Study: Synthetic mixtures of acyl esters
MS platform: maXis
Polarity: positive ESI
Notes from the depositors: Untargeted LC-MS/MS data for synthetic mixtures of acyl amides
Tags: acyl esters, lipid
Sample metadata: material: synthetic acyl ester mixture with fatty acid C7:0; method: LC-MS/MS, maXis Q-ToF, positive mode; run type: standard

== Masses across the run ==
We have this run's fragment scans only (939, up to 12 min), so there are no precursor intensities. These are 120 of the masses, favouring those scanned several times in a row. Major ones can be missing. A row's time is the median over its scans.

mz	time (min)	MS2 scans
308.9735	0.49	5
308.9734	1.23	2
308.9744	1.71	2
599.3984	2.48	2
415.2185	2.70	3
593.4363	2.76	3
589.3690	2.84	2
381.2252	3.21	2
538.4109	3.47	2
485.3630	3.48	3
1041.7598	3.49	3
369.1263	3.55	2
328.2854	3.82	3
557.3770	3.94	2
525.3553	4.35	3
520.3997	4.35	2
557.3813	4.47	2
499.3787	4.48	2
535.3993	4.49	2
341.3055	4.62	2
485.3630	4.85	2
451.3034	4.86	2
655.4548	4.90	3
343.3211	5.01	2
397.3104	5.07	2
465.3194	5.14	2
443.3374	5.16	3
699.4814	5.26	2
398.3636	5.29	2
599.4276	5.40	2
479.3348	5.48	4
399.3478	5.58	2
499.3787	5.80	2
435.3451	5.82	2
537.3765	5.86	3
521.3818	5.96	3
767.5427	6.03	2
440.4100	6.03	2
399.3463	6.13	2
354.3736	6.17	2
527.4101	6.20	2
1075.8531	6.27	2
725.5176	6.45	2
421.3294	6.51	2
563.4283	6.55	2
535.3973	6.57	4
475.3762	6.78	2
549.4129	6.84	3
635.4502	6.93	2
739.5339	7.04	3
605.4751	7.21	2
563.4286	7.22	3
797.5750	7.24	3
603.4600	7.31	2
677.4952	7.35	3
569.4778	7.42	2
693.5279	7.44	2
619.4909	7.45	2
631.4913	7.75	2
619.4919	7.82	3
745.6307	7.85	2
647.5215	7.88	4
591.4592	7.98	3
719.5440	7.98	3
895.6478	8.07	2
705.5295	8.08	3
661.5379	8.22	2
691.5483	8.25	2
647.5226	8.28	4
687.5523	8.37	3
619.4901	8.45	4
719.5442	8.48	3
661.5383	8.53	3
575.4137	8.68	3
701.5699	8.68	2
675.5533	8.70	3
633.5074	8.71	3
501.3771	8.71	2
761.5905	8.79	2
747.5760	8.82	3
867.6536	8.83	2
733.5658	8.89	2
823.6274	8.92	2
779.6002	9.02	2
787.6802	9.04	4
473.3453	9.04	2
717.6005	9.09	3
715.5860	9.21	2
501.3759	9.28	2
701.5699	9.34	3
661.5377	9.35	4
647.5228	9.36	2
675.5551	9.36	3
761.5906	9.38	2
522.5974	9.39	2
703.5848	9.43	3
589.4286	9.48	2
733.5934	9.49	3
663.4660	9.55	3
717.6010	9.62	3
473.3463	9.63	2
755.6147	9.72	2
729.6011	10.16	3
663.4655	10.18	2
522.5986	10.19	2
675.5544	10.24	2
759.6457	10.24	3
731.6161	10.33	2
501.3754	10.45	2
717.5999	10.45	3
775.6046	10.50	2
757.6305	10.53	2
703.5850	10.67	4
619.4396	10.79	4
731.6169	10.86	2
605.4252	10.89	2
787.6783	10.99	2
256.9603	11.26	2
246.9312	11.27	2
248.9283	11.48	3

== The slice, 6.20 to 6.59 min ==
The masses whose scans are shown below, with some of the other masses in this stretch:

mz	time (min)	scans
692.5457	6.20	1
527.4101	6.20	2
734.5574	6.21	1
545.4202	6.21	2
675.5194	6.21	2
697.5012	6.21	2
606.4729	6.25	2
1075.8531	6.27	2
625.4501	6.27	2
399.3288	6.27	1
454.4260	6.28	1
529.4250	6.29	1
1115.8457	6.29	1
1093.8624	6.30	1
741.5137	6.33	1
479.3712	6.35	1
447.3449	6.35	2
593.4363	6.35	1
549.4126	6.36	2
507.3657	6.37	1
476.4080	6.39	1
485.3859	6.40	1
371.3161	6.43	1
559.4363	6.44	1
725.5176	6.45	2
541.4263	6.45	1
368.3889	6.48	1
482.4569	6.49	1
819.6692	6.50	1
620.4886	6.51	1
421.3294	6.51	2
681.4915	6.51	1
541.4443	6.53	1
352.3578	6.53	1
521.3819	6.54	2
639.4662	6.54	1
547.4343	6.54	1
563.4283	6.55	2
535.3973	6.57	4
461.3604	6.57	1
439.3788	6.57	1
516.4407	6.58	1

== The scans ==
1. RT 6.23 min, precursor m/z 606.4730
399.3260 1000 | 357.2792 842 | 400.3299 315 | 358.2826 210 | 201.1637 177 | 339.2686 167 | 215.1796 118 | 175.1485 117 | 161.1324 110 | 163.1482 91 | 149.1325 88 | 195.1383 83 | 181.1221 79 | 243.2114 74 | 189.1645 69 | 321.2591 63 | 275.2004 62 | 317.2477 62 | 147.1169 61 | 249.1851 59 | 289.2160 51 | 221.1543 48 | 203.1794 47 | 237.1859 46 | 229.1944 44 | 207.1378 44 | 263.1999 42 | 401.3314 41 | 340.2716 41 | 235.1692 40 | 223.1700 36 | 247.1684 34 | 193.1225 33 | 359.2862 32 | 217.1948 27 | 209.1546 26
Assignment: Likely formula C36H60O6 ([M+NH4]+, ion C36H64NO6+).
Peaks:
147.1169 = C11H15+
149.1325 = C11H17+
161.1324 = C12H17+
163.1482 = C12H19+
175.1485 = C13H19+
181.1221 = C11H17O2+
189.1645 = C14H21+
195.1383 = C12H19O2+
201.1637 = C15H21+
203.1794 = C15H23+
207.1378 = C13H19O2+
215.1796 = C16H23+
221.1543 = C14H21O2+
229.1944 = C17H25+
235.1692 = C15H23O2+
237.1859 = C15H25O2+
243.2114 = C18H27+
249.1851 = C16H25O2+
263.1999 = C17H27O2+
275.2004 = C18H27O2+
289.2160 = C19H29O2+
317.2477 = C21H33O2+
321.2591 = C24H33+
357.2792 = C24H37O2+
399.3260 = C27H43O2+

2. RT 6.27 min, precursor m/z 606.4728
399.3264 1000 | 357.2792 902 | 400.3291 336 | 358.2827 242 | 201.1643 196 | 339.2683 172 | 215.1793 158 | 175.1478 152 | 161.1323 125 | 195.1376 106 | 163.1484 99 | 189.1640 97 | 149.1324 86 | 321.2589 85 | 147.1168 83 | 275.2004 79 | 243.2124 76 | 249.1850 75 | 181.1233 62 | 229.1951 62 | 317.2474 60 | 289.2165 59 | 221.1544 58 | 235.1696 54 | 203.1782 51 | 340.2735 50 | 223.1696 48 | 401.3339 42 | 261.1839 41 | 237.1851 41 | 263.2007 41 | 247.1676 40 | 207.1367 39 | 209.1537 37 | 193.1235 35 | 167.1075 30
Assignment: Likely formula C36H60O6 ([M+NH4]+, ion C36H64NO6+).
Peaks:
147.1168 = C11H15+
149.1324 = C11H17+
161.1323 = C12H17+
163.1484 = C12H19+
175.1478 = C13H19+
181.1233 = C11H17O2+
189.1640 = C14H21+
195.1376 = C12H19O2+
201.1643 = C15H21+
215.1793 = C16H23+
221.1544 = C14H21O2+
223.1696 = C14H23O2+
229.1951 = C17H25+
235.1696 = C15H23O2+
237.1851 = C15H25O2+
249.1850 = C16H25O2+
263.2007 = C17H27O2+
275.2004 = C18H27O2+
289.2165 = C19H29O2+
317.2474 = C21H33O2+
321.2589 = C24H33+
357.2792 = C24H37O2+
399.3264 = C27H43O2+

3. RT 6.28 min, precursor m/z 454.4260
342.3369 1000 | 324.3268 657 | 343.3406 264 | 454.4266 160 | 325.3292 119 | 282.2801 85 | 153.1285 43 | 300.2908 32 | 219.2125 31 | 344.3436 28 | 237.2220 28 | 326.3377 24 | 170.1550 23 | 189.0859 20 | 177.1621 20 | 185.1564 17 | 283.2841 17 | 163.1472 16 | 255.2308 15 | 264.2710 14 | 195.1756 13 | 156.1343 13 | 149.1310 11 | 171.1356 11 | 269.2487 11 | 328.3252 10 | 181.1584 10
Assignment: Composition C28H56NO3+; not identified further.
Peaks:
153.1285 = C10H17O+
282.2801 = C18H36NO+
324.3268 = C21H42NO+
342.3369 = C21H44NO2+
454.4266 = C28H56NO3+ (precursor)

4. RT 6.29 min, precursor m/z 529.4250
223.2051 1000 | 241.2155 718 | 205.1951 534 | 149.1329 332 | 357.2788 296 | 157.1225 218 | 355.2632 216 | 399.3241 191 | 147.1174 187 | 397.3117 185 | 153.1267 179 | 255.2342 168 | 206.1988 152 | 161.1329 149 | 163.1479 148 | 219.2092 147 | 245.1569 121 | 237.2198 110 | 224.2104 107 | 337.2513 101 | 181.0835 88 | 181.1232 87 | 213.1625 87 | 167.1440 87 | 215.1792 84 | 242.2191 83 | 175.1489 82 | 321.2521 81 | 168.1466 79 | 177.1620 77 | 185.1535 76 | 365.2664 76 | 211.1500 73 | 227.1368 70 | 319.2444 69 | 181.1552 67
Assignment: Best ion formula, uncertain: C34H57O4+.
Peaks:
147.1174 = C11H15+
149.1329 = C11H17+
153.1267 = C10H17O+
157.1225 = C9H17O2+
161.1329 = C12H17+
163.1479 = C12H19+
167.1440 = C11H19O+
175.1489 = C13H19+
181.1232 = C11H17O2+
185.1535 = C11H21O2+
205.1951 = C15H25+
215.1792 = C16H23+
223.2051 = C15H27O+
241.2155 = C15H29O2+
355.2632 = C24H35O2+
357.2788 = C24H37O2+
397.3117 = C27H41O2+

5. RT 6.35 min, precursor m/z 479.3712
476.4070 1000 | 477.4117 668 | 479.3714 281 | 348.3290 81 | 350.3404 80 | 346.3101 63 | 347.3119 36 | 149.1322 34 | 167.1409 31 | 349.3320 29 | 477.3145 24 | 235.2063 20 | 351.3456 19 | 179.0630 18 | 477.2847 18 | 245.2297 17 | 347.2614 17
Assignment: Best ion formula, uncertain: C27H52NaO5+. A better scan would help confirm this. Some main peaks are unassigned, so the spectrum may be mixed.

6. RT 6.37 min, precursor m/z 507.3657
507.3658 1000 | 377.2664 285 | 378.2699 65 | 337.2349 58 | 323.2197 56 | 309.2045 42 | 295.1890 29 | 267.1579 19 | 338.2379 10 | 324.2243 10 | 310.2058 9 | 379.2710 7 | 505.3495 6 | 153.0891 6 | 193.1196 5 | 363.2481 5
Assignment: Likely formula C28H52O6 ([M+Na]+, ion C28H52NaO6+). Likely class: Fatty Acyls. A better scan would help confirm this.
Peaks:
267.1579 = C13H24NaO4+
295.1890 = C15H28NaO4+
309.2045 = C16H30NaO4+
323.2197 = C17H32NaO4+
337.2349 = C18H34NaO4+
377.2664 = C21H38NaO4+
507.3658 = C28H52NaO6+ (precursor)

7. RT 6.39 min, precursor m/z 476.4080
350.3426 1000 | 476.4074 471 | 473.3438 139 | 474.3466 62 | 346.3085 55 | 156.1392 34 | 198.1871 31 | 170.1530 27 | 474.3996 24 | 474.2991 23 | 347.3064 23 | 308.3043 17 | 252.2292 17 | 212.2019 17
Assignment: Likely formula C28H55NO3 ([M+Na]+, ion C28H55NNaO3+). Likely class: Fatty Acyls. Another ion of the same compound would help confirm this.
Peaks:
346.3085 = C21H41NNaO+
350.3426 = C23H44NO+
476.4074 = C28H55NNaO3+ (precursor)

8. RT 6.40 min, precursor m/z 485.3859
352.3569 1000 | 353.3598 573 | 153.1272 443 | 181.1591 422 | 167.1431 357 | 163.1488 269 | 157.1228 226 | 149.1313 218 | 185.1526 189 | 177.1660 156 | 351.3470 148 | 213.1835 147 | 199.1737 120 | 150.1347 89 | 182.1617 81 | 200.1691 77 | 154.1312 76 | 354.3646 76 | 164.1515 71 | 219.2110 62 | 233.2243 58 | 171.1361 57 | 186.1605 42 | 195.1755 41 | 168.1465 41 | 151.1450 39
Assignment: Best ion formula, uncertain: C28H53O6+. A better scan would help confirm this.

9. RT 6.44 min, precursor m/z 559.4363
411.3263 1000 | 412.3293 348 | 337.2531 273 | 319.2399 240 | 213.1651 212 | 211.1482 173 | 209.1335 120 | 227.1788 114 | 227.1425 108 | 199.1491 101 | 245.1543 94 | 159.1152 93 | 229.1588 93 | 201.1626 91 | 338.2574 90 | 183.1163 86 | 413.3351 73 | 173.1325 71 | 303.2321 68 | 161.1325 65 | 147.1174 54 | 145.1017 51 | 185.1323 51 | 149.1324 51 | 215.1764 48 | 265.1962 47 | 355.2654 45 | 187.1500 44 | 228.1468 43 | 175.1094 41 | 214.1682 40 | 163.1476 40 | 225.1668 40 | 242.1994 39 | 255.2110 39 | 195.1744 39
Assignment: Composition C35H59O5+; not identified further.
Peaks:
145.1017 = C11H13+
147.1174 = C11H15+
149.1324 = C11H17+
161.1325 = C12H17+
163.1476 = C12H19+
173.1325 = C13H17+
183.1163 = C14H15+
185.1323 = C14H17+
199.1491 = C15H19+
209.1335 = C16H17+
211.1482 = C16H19+
227.1425 = C16H19O+
227.1788 = C17H23+
229.1588 = C16H21O+
245.1543 = C16H21O2+
265.1962 = C20H25+
303.2321 = C20H31O2+
411.3263 = C28H43O2+

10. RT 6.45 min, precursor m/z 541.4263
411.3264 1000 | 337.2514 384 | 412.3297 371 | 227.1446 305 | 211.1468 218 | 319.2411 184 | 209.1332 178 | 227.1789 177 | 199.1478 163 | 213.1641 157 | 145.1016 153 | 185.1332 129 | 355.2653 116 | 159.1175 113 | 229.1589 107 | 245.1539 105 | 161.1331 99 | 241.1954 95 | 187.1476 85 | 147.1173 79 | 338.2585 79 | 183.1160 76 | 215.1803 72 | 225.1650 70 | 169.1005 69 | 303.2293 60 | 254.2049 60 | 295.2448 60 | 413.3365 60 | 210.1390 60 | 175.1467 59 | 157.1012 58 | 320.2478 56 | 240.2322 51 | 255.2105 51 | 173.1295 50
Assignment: Best ion formula, uncertain: C35H57O4+.
Peaks:
145.1016 = C11H13+
147.1173 = C11H15+
157.1012 = C12H13+
159.1175 = C12H15+
161.1331 = C12H17+
169.1005 = C13H13+
185.1332 = C14H17+
187.1476 = C14H19+
199.1478 = C15H19+
209.1332 = C16H17+
213.1641 = C16H21+
215.1803 = C16H23+
225.1650 = C17H21+
227.1789 = C17H23+
229.1589 = C16H21O+
241.1954 = C18H25+
245.1539 = C16H21O2+
255.2105 = C19H27+
337.2514 = C24H33O+
355.2653 = C24H35O2+
411.3264 = C28H43O2+

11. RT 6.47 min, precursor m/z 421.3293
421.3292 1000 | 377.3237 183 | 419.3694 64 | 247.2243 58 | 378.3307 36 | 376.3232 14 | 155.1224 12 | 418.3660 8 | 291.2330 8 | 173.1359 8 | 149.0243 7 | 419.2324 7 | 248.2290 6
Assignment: Composition C24H46NaO4+; not identified further. Another ion of the same compound would help confirm this.

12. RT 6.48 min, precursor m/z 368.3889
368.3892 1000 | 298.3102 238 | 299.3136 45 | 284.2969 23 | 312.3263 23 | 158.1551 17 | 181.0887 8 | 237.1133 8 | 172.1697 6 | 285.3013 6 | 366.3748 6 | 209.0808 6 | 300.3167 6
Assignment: Likely formula C24H49NO ([M+H]+, ion C24H50NO+).
Peaks:
158.1551 = C9H20NO+
298.3102 = C19H40NO+ (loss of C5H10)
312.3263 = C20H42NO+ (loss of C4H8)
368.3892 = C24H50NO+ (precursor)
Possible structures for C24H49NO [M+H]+ (probability):
0.13 amylamine-C19:0, CCCCCCCCCCCCCCCCCCC(=O)NCCCCC
0.04 CCCCCCCCCCCCCCCCCCC(=O)NCCC(C)C (in silico)
0.03 CCCCCCCCCCCCCCCCCCC(=O)NCC(C)CC (in silico)
0.80 none of these

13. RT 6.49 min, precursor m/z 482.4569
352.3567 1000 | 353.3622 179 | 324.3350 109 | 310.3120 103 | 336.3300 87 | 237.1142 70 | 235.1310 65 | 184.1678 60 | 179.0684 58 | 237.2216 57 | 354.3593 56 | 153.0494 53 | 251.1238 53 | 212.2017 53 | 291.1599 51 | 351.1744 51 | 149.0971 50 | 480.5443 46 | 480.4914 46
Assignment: Likely formula C30H59NO3 ([M+H]+, ion C30H60NO3+). Likely class: Fatty Acyls. A better scan would help confirm this.
Peaks:
149.0971 = C10H13O+
212.2017 = C13H26NO+
237.2216 = C16H29O+
310.3120 = C20H40NO+
352.3567 = C23H46NO+
Possible structures for C30H59NO3 [M+H]+ (probability):
0.15 CCCCCCCCCCCCCCCC(=O)OCCNC(=O)CCCCCCCCCCC (in silico)
0.85 none of these

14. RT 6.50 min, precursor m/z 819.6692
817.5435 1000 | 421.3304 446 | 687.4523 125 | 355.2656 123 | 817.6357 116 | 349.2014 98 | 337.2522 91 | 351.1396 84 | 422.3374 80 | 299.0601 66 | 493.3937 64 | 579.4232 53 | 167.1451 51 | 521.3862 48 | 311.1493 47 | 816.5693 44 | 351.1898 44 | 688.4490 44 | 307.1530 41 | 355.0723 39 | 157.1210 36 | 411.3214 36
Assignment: Best ion formula, uncertain: C48H92NaO8+. A better scan would help confirm this.

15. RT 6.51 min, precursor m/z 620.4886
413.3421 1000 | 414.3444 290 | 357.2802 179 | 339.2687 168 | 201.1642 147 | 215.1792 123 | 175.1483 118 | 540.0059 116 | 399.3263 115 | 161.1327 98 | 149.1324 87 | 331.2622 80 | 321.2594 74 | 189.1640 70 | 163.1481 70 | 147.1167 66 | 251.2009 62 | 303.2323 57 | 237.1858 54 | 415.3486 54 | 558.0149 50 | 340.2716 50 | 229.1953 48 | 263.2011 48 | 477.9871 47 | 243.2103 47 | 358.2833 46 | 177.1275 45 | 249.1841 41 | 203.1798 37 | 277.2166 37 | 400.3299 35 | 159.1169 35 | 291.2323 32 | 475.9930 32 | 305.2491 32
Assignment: Best ion formula, uncertain: C37H66NO6+.
Peaks:
147.1167 = C11H15+
149.1324 = C11H17+
161.1327 = C12H17+
163.1481 = C12H19+
175.1483 = C13H19+
177.1275 = C12H17O+
189.1640 = C14H21+
201.1642 = C15H21+
215.1792 = C16H23+
229.1953 = C17H25+
237.1858 = C15H25O2+
243.2103 = C18H27+
249.1841 = C16H25O2+
251.2009 = C16H27O2+
263.2011 = C17H27O2+
303.2323 = C20H31O2+
321.2594 = C24H33+
331.2622 = C22H35O2+
339.2687 = C24H35O+
357.2802 = C24H37O2+
399.3263 = C27H43O2+
413.3421 = C28H45O2+

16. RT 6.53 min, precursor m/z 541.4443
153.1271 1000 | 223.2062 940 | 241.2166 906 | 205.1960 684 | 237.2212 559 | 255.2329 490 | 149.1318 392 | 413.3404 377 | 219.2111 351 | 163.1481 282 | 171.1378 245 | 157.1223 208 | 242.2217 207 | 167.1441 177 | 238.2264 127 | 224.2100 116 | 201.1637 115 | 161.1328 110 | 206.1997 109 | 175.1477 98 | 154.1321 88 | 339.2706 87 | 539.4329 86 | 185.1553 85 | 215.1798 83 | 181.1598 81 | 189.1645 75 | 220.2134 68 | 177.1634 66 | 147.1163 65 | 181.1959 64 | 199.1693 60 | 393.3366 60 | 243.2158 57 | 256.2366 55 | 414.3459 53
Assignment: Likely formula C32H60O6 ([M+H]+, ion C32H61O6+).
Peaks:
147.1163 = C11H15+
149.1318 = C11H17+
153.1271 = C10H17O+
157.1223 = C9H17O2+
161.1328 = C12H17+
163.1481 = C12H19+
167.1441 = C11H19O+
171.1378 = C10H19O2+
175.1477 = C13H19+
177.1634 = C13H21+
181.1598 = C12H21O+
181.1959 = C13H25+
189.1645 = C14H21+
199.1693 = C12H23O2+
201.1637 = C15H21+
205.1960 = C15H25+
215.1798 = C16H23+
219.2111 = C16H27+
223.2062 = C15H27O+
237.2212 = C16H29O+
241.2166 = C15H29O2+
255.2329 = C16H31O2+
393.3366 = C25H45O3+

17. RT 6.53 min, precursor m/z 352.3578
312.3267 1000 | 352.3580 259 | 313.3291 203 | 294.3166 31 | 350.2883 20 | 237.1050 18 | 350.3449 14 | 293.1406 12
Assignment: Composition C23H46NO+; not identified further.
Peaks:
312.3267 = C20H42NO+ (loss of C3H4)
352.3580 = C23H46NO+ (precursor)

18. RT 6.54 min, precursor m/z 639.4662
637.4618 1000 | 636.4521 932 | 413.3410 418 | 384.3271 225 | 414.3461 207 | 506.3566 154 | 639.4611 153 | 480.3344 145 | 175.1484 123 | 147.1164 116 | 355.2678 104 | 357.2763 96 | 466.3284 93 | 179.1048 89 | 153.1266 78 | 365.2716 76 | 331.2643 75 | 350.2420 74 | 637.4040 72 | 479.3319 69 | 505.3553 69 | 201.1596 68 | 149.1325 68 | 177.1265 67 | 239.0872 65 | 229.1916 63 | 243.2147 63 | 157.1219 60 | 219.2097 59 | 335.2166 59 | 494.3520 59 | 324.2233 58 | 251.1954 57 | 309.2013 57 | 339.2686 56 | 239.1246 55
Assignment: Small ions: 149.1325 C11H17+, 147.1164 C11H15+. No confident formula. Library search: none.

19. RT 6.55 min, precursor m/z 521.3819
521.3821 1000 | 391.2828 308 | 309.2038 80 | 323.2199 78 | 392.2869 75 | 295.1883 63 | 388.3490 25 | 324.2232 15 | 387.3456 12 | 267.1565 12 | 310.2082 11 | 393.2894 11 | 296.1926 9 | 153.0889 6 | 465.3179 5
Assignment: Likely formula C29H54O6 ([M+Na]+, ion C29H54NaO6+). A better scan would help confirm this.
Peaks:
295.1883 = C15H28NaO4+
309.2038 = C16H30NaO4+
323.2199 = C17H32NaO4+
391.2828 = C22H40NaO4+
521.3821 = C29H54NaO6+ (precursor)

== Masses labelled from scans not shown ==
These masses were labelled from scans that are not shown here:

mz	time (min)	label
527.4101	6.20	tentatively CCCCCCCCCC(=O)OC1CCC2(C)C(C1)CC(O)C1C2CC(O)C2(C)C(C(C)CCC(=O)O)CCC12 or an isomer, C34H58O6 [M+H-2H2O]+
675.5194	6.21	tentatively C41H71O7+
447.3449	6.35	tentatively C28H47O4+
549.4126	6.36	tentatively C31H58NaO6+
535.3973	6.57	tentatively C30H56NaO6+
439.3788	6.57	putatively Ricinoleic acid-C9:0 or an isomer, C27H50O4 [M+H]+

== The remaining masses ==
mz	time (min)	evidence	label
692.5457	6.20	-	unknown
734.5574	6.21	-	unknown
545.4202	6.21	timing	probably [M+H-H2O]+ of the molecule that gives 527.4101 (C34H58O6)
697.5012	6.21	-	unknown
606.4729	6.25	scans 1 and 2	probably C36H60O6 [M+NH4]+
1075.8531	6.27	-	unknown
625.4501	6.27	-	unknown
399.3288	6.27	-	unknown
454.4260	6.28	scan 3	C28H56NO3+
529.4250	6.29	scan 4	tentatively C34H57O4+
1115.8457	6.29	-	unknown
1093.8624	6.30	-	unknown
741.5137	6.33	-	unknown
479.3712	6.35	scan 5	tentatively C27H52NaO5+ (the spectrum may be mixed)
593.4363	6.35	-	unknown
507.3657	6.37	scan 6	probably C28H52O6 [M+Na]+
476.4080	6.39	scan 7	probably C28H55NO3 [M+Na]+
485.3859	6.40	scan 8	tentatively C28H53O6+
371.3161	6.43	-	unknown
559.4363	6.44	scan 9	C35H59O5+
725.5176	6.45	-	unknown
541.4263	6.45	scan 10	tentatively C35H57O4+
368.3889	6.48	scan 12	probably C24H49NO [M+H]+
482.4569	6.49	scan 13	probably C30H59NO3 [M+H]+
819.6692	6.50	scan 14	tentatively C48H92NaO8+
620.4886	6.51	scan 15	tentatively C37H66NO6+
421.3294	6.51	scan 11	probably C24H46NaO4+
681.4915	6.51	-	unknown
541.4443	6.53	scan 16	probably C32H60O6 [M+H]+
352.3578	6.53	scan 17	C23H46NO+
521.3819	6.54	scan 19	probably C29H54O6 [M+Na]+
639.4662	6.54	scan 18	unknown
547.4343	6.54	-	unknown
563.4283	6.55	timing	probably [M+Na]+ of the molecule that gives 541.4443 (C32H60O6)
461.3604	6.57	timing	probably [M+Na]+ of the molecule that gives 439.3788 (putatively Ricinoleic acid-C9:0 or an isomer)
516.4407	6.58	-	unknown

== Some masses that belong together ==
- At 6.20 min, 2 masses probably come from one molecule, tentatively CCCCCCCCCC(=O)OC1CCC2(C)C(C1)CC(O)C1C2CC(O)C2(C)C(C(C)CCC(=O)O)CCC12 or an isomer (C34H58O6): 527.4101 [M+H-2H2O]+ and 545.4202 [M+H-H2O]+.
- At 6.53 min, 2 masses probably come from one molecule, C32H60O6: 541.4443 [M+H]+ and 563.4283 [M+Na]+.
- At 6.57 min, 2 masses probably come from one molecule, putatively Ricinoleic acid-C9:0 or an isomer (C27H50O4): 439.3788 [M+H]+ and 461.3604 [M+Na]+.